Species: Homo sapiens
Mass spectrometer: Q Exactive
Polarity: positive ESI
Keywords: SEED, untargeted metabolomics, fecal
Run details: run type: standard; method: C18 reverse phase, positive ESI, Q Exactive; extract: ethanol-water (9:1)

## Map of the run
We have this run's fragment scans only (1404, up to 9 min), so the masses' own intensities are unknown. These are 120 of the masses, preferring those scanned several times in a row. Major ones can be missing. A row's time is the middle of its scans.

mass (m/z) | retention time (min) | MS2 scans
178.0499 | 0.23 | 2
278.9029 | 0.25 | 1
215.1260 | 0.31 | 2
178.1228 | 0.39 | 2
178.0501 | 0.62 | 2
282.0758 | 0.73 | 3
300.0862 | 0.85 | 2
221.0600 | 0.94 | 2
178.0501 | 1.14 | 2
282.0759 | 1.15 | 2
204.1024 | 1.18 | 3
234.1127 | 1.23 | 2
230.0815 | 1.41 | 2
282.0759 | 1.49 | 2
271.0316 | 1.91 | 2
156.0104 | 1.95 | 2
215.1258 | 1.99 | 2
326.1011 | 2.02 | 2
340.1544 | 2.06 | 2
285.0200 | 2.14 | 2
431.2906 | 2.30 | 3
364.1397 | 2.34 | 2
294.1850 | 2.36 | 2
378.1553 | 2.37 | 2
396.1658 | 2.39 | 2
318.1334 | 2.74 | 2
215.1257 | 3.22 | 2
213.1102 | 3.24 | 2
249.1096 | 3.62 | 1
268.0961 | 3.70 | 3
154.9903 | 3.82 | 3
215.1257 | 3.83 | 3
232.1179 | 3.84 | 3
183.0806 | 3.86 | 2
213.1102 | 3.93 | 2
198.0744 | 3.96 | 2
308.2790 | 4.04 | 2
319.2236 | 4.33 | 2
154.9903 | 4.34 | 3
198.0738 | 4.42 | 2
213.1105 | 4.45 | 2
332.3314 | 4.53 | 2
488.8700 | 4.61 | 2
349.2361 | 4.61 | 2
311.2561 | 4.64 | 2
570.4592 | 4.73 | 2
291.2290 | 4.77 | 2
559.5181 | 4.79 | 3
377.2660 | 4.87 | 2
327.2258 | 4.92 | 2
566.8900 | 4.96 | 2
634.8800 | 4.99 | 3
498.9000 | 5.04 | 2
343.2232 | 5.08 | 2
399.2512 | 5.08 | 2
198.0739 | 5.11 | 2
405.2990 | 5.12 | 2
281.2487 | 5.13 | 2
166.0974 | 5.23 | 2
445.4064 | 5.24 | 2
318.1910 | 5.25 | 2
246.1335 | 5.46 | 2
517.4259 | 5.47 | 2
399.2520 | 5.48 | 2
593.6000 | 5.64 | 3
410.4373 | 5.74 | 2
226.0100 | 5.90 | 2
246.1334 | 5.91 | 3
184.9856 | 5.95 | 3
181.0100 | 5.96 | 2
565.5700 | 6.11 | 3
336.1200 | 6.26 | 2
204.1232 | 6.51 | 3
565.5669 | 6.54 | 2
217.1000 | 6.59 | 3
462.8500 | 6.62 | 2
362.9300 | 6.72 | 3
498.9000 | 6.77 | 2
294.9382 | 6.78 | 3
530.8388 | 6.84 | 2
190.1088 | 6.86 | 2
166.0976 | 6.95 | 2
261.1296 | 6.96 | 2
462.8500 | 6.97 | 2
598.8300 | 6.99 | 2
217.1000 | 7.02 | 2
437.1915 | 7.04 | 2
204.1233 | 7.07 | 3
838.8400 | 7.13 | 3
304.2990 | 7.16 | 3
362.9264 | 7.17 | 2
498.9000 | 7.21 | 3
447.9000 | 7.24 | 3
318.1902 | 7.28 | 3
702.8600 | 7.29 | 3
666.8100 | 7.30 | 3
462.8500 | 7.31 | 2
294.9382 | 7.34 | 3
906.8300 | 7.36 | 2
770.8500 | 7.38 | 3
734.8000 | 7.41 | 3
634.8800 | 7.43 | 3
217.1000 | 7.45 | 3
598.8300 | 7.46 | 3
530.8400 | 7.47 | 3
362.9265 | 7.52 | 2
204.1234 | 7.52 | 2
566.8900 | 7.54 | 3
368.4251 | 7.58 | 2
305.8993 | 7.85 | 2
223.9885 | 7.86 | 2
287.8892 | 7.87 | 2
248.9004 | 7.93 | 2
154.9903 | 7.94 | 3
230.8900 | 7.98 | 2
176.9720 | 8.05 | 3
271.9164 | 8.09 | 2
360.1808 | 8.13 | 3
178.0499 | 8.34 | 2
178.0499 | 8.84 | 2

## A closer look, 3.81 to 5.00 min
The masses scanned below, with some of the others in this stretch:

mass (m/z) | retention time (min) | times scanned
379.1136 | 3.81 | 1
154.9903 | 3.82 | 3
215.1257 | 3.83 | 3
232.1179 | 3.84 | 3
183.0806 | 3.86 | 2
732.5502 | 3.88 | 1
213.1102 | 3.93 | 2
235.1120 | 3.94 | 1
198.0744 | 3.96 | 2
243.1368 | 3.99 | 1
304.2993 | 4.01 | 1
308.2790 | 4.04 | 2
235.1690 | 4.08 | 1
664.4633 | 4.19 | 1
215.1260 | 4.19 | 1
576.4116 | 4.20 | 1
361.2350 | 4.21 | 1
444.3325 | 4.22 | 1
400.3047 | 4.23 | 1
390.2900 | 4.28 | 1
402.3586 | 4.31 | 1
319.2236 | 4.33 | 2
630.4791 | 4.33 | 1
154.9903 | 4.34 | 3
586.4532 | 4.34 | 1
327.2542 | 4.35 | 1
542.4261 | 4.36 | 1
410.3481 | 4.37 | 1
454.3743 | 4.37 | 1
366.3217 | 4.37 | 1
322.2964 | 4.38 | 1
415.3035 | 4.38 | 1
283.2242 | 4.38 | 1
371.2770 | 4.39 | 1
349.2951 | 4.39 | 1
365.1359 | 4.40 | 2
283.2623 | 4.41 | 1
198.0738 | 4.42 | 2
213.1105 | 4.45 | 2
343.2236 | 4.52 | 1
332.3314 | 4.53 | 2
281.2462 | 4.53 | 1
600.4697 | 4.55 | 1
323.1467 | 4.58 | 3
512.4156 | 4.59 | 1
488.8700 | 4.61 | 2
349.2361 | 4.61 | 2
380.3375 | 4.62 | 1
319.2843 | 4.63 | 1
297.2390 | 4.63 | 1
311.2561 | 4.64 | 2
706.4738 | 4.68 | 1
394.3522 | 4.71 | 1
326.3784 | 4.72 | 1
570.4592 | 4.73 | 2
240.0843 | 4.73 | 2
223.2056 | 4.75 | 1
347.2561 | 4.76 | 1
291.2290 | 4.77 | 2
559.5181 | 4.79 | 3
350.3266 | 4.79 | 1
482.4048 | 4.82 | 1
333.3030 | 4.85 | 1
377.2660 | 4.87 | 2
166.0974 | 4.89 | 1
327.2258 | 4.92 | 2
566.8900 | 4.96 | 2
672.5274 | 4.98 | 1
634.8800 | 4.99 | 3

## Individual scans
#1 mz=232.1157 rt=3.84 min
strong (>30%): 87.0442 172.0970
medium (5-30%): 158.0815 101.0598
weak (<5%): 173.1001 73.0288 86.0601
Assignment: Fragments with one fitting formula: 158.0815 C7H12NO3+. Formula: undetermined. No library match.

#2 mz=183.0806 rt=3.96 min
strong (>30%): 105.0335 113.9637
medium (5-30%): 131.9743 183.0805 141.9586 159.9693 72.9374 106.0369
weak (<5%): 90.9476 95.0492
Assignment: C13H10O, seen as [M+H]+; assigned to Benzophenone, O=C(c1ccccc1)c1ccccc1.

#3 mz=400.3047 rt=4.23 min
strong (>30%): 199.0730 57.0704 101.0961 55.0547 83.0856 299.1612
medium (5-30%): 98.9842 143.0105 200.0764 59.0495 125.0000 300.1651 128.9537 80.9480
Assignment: C22H42NO5+; most likely C22H38O5 as [M+NH4]+. No structure assigned. Likely class: Benzene and substituted derivatives.
Chance of each structure for C22H38O5 [M+NH4]+: Triton X-45(n=4), CC(C)(C)CC(C)(C)c1ccc(OCCOCCOCCOCCO)cc1 (44%) | none of these (56%)
Peaks: m/z 101.0961 C6H13O+ | m/z 83.0856 C6H11+ | m/z 59.0495 C3H7O+ | m/z 57.0704 C4H9+ | m/z 55.0547 C4H7+

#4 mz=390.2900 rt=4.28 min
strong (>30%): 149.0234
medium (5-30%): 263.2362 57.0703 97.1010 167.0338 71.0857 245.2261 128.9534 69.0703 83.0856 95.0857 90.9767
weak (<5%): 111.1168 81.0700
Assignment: Fragments with one fitting formula: 97.1010 C7H13+, 95.0857 C7H11+, 83.0856 C6H11+, 71.0857 C5H11+, 69.0703 C5H9+, 57.0703 C4H9+. Formula: undetermined. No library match.

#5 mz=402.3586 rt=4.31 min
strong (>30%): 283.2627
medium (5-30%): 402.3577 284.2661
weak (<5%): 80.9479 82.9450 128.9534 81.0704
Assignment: Best ion formula, uncertain: C23H48NO4+.
Peaks: m/z 402.3577 C23H48NO4+ precursor | m/z 283.2627 C18H35O2+ (C5H13NO2 lost)

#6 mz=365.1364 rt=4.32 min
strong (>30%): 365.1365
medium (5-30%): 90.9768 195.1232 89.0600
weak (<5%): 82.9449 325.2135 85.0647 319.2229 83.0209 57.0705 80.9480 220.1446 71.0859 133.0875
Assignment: Ion formula C20H22NaO5+; adduct and structure open. A better scan would help confirm this.

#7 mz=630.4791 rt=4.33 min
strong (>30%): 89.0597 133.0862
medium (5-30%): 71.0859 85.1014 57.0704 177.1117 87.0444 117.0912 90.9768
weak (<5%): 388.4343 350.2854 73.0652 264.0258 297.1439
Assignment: [M+NH4]+ of C31H64O11; a weak lead is CCCCCCCCCCCOCCOCCOCCOCCOCCOCCOCCOCCOCCOCCO or something close to it. Likely class: Organooxygen compounds.
Peaks: m/z 177.1117 C8H17O4+ | m/z 133.0862 C6H13O3+ | m/z 117.0912 C6H13O2+ | m/z 89.0597 C4H9O2+ | m/z 87.0444 C4H7O2+ | m/z 85.1014 C6H13+ | m/z 73.0652 C4H9O+ | m/z 71.0859 C5H11+ | m/z 57.0704 C4H9+

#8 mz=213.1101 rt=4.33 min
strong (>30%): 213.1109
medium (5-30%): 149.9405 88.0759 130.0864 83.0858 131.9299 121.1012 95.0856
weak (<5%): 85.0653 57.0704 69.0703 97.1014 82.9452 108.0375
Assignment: Likely inorganic or metal-containing ion. A better scan would help confirm this.

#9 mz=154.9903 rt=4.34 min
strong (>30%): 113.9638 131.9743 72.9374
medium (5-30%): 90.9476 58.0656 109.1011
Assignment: Likely inorganic or metal-containing ion.

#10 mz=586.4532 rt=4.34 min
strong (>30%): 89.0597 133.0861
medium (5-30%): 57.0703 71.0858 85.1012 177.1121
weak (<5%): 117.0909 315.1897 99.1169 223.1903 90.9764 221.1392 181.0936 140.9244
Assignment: [M+NH4]+ of C29H60O10; a weak lead is CCCCCCCCCCCOCCOCCOCCOCCOCCOCCOCCOCCOCCO or something close to it. Likely class: Organooxygen compounds.
Peaks: m/z 177.1121 C8H17O4+ | m/z 133.0861 C6H13O3+ | m/z 117.0909 C6H13O2+ | m/z 99.1169 C7H15+ | m/z 89.0597 C4H9O2+ | m/z 85.1012 C6H13+ | m/z 71.0858 C5H11+ | m/z 57.0703 C4H9+

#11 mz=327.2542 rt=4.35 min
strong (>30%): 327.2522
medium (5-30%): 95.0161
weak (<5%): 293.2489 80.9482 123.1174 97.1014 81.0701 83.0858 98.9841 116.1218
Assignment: Best ion formula, uncertain: C19H35O4+. A better scan would help confirm this.

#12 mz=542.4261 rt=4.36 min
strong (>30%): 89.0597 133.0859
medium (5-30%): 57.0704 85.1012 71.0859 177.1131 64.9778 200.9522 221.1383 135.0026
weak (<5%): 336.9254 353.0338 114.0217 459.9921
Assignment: [M+NH4]+ of C27H56O9; a weak lead is CCCCCCCCCCCOCCOCCOCCOCCOCCOCCOCCOCCO or something close to it. Likely class: Organooxygen compounds.
Peaks: m/z 221.1383 C10H21O5+ | m/z 177.1131 C8H17O4+ | m/z 133.0859 C6H13O3+ | m/z 89.0597 C4H9O2+ | m/z 85.1012 C6H13+ | m/z 71.0859 C5H11+ | m/z 57.0704 C4H9+

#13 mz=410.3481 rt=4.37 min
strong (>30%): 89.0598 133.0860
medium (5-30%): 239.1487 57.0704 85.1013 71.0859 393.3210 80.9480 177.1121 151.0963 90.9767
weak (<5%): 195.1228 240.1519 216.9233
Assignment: [M+NH4]+ of C21H44O6; a weak lead is 2-[2-[2-[2-(2-undecoxyethoxy)ethoxy]ethoxy]ethoxy]ethanol, CCCCCCCCCCCOCCOCCOCCOCCOCCO or something close to it. Likely class: Organooxygen compounds.
Peaks: m/z 393.3210 C21H45O6+ (NH3 lost) | m/z 239.1487 C10H23O6+ (C11H25N lost) | m/z 195.1228 C8H19O5+ | m/z 151.0963 C6H15O4+ | m/z 85.1013 C6H13+ | m/z 71.0859 C5H11+ | m/z 57.0704 C4H9+

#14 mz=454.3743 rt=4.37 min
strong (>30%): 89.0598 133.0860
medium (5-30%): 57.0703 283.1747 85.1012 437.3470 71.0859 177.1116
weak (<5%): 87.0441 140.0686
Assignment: [M+NH4]+ of C23H48O7; a weak lead is CCCCCCCCCCCOCCOCCOCCOCCOCCOCCO or something close to it. Likely class: Organooxygen compounds.
Peaks: m/z 437.3470 C23H49O7+ (NH3 lost) | m/z 283.1747 C12H27O7+ (C11H25N lost) | m/z 177.1116 C8H17O4+ | m/z 133.0860 C6H13O3+ | m/z 89.0598 C4H9O2+ | m/z 85.1012 C6H13+ | m/z 71.0859 C5H11+ | m/z 57.0703 C4H9+

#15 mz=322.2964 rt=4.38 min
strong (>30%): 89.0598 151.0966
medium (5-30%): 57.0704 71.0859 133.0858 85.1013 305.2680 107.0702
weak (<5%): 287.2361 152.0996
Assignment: [M+NH4]+ of C17H36O4; probably 2-[2-(2-undecoxyethoxy)ethoxy]ethanol, CCCCCCCCCCCOCCOCCOCCO or a near isomer. Likely class: Organooxygen compounds.
Peaks: m/z 305.2680 C17H37O4+ (NH3 lost) | m/z 151.0966 C6H15O4+ (C11H25N lost) | m/z 107.0702 C4H11O3+ | m/z 85.1013 C6H13+ | m/z 71.0859 C5H11+ | m/z 57.0704 C4H9+

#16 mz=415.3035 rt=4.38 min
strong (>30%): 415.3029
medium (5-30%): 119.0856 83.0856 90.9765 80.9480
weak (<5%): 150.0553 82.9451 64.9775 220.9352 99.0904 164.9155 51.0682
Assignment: Comes out with scan 13, and the two masses fit one molecule, C21H44O6, as [M+NH4]+ there and [M+Na]+ here. The ion is then C21H44NaO6+.

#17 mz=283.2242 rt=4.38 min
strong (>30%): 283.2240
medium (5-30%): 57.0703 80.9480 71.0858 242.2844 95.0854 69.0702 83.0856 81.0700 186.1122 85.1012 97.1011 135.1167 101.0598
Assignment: Fragments with one fitting formula: 85.1012 C6H13+, 83.0856 C6H11+, 81.0700 C6H9+, 71.0858 C5H11+, 69.0702 C5H9+, 57.0703 C4H9+. Formula: undetermined. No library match.

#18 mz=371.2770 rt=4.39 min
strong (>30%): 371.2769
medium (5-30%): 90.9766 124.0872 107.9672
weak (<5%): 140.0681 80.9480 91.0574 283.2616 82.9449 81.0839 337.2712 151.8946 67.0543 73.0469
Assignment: Best ion formula, uncertain: C21H39O5+. A better scan would help confirm this.

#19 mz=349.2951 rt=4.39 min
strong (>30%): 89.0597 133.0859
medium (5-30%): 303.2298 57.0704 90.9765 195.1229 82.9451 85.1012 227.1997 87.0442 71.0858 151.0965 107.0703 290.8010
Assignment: [M+H]+ of C19H40O5; a weak lead is 2-[2-[2-(2-undecoxyethoxy)ethoxy]ethoxy]ethanol, CCCCCCCCCCCOCCOCCOCCOCCO or something close to it. Likely class: Organooxygen compounds.
Peaks: m/z 195.1229 C8H19O5+ (C11H22 lost) | m/z 151.0965 C6H15O4+ (C13H26O lost) | m/z 107.0703 C4H11O3+ | m/z 87.0442 C4H7O2+ | m/z 85.1012 C6H13+ | m/z 71.0858 C5H11+ | m/z 57.0704 C4H9+

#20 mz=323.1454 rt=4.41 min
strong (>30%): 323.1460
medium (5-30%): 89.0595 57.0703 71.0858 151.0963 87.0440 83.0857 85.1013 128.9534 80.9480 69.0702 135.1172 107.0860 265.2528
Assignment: Fragments with one fitting formula: 135.1172 C10H15+, 107.0860 C8H11+, 89.0595 C4H9O2+, 87.0440 C4H7O2+, 85.1013 C6H13+, 83.0857 C6H11+, 71.0858 C5H11+, 69.0702 C5H9+, 57.0703 C4H9+. Possible markers: 89.0595 (polyethylene glycol unit). Formula: undetermined. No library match.

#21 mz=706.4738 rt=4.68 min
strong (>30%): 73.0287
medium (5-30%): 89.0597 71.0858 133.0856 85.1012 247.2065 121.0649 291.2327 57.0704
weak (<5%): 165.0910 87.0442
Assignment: C36H68NO12+; most likely C36H64O12 as [M+NH4]+. No structure assigned.
Chance of each structure for C36H64O12 [M+NH4]+: CCCCCCCCCc1ccc(OCCOCCOCCOCCOCCOCCOCCOCCOCCOCCOC=O)cc1 (in silico) (15%) | CCCCCCCCCc1ccc(OCCOCCOCCOCCOCCOCCOCCOCCOCCOCC(=O)OC)cc1 (8%) | CCCCCCCCCc1ccc(OCCOCCOCCOCCOCCOCCOCCOCCOCCOCCC(=O)O)cc1 (7%) | none of these (70%)
Peaks: m/z 291.2327 C19H31O2+ | m/z 247.2065 C17H27O+ | m/z 133.0856 C6H13O3+ | m/z 121.0649 C8H9O+ | m/z 89.0597 C4H9O2+ | m/z 85.1012 C6H13+ | m/z 73.0287 C3H5O2+ | m/z 71.0858 C5H11+ | m/z 57.0704 C4H9+

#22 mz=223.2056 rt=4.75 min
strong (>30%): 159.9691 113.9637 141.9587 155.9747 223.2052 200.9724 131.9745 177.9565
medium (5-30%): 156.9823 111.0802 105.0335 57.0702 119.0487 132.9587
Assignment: C15H27O+; most likely C15H26O as [M+H]+. No structure assigned. Some main peaks are unassigned, so the spectrum may be mixed.

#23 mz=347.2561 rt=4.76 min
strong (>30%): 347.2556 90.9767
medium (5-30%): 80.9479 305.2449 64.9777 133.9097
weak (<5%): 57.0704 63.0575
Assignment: Ion formula C20H36NaO3+; adduct and structure open. This ion alone may not settle the call.

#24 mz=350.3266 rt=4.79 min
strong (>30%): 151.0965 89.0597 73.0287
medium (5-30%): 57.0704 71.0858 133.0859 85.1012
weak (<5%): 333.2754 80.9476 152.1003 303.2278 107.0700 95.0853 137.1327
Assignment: [M+NH4]+ of C19H40O4; a weak lead is 2-[2-(2-tridecoxyethoxy)ethoxy]ethanol, CCCCCCCCCCCCCOCCOCCOCCO or something close to it. Likely class: Organooxygen compounds.
Peaks: m/z 151.0965 C6H15O4+ (C13H29N lost) | m/z 85.1012 C6H13+ | m/z 73.0287 C3H5O2+ | m/z 71.0858 C5H11+ | m/z 57.0704 C4H9+

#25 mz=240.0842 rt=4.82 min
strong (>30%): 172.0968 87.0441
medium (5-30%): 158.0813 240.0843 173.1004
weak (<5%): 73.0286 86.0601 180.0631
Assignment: C9H15NNaO5+; most likely C9H15NO5 as [M+Na]+. No structure assigned. This ion alone may not settle the call.
Peaks: m/z 240.0843 C9H15NNaO5+ precursor | m/z 172.0968 C8H14NO3+ (CHNaO2 lost) | m/z 158.0813 C7H12NO3+ (C2H3NaO2 lost) | m/z 87.0441 C4H7O2+ (C5H8NNaO3 lost) | m/z 86.0601 C4H8NO+ (C5H7NaO4 lost) | m/z 73.0286 C3H5O2+ (C6H10NNaO3 lost)

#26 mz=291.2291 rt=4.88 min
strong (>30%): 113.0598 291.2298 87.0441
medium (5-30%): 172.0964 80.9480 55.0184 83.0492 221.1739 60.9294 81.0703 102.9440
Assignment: Ion formula C17H32NaO2+; adduct and structure open. Likely class: Fatty Acyls. This ion alone may not settle the call.
Peaks: m/z 291.2298 C17H32NaO2+ precursor | m/z 113.0598 C6H9O2+ (C11H23Na lost) | m/z 87.0441 C4H7O2+ | m/z 83.0492 C5H7O+ | m/z 81.0703 C6H9+ | m/z 55.0184 C3H3O+

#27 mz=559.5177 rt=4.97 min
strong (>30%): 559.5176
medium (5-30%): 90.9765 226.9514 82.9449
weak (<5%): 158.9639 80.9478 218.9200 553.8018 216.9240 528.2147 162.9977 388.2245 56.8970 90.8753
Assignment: Ion formula C34H68N2NaO2+; adduct and structure open. This ion alone may not settle the call.

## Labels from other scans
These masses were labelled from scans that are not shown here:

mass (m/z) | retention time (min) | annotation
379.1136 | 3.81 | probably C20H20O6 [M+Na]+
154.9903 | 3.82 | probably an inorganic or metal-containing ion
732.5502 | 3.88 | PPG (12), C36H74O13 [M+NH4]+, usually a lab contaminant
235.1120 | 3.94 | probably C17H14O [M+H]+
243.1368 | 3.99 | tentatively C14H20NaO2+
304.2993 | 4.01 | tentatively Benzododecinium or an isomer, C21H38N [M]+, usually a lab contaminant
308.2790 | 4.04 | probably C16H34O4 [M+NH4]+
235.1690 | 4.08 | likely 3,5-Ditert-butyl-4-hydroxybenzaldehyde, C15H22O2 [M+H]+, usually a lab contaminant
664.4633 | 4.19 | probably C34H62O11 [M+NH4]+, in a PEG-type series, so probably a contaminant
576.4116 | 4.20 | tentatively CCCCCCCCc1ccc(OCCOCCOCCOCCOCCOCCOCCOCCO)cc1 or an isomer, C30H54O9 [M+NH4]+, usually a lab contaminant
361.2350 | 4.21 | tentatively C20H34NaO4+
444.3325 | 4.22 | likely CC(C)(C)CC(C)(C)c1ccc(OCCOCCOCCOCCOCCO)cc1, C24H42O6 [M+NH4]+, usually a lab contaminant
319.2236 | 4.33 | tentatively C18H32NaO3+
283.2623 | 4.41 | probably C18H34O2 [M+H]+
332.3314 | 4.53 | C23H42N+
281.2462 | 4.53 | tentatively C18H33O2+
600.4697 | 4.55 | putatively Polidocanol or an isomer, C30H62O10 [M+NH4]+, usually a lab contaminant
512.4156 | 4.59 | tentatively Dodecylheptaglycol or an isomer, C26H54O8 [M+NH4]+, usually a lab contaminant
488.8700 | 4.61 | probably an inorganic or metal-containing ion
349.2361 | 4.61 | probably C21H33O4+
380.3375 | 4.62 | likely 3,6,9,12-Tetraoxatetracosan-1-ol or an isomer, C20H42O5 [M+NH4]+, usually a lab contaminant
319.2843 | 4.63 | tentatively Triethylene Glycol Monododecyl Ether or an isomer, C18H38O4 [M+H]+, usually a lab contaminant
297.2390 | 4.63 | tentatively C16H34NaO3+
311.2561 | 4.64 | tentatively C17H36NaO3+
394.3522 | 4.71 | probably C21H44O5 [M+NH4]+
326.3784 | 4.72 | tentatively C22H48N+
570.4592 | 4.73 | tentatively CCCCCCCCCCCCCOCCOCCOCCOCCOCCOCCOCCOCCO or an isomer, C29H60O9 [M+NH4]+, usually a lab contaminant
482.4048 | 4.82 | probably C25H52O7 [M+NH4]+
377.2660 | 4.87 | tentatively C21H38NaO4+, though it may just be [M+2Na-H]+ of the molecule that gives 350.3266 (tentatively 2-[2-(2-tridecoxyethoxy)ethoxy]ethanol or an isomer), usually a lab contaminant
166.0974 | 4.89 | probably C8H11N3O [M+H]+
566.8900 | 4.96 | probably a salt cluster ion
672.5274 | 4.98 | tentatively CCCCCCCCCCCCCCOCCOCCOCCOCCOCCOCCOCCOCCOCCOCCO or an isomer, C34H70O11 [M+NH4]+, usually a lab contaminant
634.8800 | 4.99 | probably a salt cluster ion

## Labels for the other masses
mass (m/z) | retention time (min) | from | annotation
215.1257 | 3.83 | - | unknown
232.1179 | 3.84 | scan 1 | unknown
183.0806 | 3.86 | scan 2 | likely Benzophenone, C13H10O [M+H]+, usually a lab contaminant
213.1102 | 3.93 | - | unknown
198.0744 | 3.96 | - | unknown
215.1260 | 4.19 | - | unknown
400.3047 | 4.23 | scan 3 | probably C22H38O5 [M+NH4]+
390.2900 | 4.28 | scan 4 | unknown
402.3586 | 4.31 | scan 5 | tentatively C23H48NO4+
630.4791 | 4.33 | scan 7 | tentatively CCCCCCCCCCCOCCOCCOCCOCCOCCOCCOCCOCCOCCOCCO or an isomer, C31H64O11 [M+NH4]+, usually a lab contaminant
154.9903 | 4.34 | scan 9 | probably an inorganic or metal-containing ion
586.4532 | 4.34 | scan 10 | tentatively CCCCCCCCCCCOCCOCCOCCOCCOCCOCCOCCOCCOCCO or an isomer, C29H60O10 [M+NH4]+, usually a lab contaminant
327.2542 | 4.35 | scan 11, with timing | tentatively C19H35O4+, though it may just be [M+Na]+ of the molecule that gives 322.2964 (likely 2-[2-(2-undecoxyethoxy)ethoxy]ethanol or an isomer), usually a lab contaminant
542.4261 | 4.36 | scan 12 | tentatively CCCCCCCCCCCOCCOCCOCCOCCOCCOCCOCCOCCO or an isomer, C27H56O9 [M+NH4]+, usually a lab contaminant
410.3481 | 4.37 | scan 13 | tentatively 2-[2-[2-[2-(2-undecoxyethoxy)ethoxy]ethoxy]ethoxy]ethanol or an isomer, C21H44O6 [M+NH4]+, usually a lab contaminant
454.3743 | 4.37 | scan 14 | tentatively CCCCCCCCCCCOCCOCCOCCOCCOCCOCCO or an isomer, C23H48O7 [M+NH4]+, usually a lab contaminant
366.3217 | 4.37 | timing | probably [M+NH4]+ of the molecule that gives 349.2951 (C19H40O5), usually a lab contaminant
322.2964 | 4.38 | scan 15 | likely 2-[2-(2-undecoxyethoxy)ethoxy]ethanol or an isomer, C17H36O4 [M+NH4]+, usually a lab contaminant
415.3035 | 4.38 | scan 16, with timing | probably [M+Na]+ of the molecule that gives 410.3481 (C21H44O6), usually a lab contaminant
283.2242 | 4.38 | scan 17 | unknown
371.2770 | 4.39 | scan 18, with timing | tentatively C21H39O5+, though it may just be [M+Na]+ of the molecule that gives 349.2951 (C19H40O5), usually a lab contaminant
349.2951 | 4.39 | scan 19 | tentatively 2-[2-[2-(2-undecoxyethoxy)ethoxy]ethoxy]ethanol or an isomer, C19H40O5 [M+H]+, usually a lab contaminant
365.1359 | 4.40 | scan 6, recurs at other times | probably C20H22NaO5+ (perhaps background, or a peak's tail)
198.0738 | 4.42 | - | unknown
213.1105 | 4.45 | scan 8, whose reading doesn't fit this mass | unknown
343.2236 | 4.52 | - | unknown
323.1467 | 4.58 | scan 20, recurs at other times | unknown (perhaps background, or a peak's tail)
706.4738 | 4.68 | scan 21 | probably C36H64O12 [M+NH4]+, in a PEG-type series, so probably a contaminant
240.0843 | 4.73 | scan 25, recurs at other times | probably C9H15NO5 [M+Na]+ (perhaps background, or a peak's tail)
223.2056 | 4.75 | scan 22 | probably C15H26O [M+H]+ (the spectrum may be mixed)
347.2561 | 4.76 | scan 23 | probably C20H36NaO3+
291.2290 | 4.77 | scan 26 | probably C17H32NaO2+
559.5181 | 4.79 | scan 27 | probably C34H68N2NaO2+
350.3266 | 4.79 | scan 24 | tentatively 2-[2-(2-tridecoxyethoxy)ethoxy]ethanol or an isomer, C19H40O4 [M+NH4]+, usually a lab contaminant
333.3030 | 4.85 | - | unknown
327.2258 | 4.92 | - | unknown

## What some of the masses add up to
- At 4.37 min, 2 masses probably come from one molecule, tentatively 2-[2-[2-[2-(2-undecoxyethoxy)ethoxy]ethoxy]ethoxy]ethanol or an isomer (C21H44O6), usually a lab contaminant: 410.3481 [M+NH4]+ and 415.3035 [M+Na]+.
- At 4.39 min, 2 masses probably come from one molecule, tentatively 2-[2-[2-(2-undecoxyethoxy)ethoxy]ethoxy]ethanol or an isomer (C19H40O5), usually a lab contaminant: 349.2951 [M+H]+ and 366.3217 [M+NH4]+.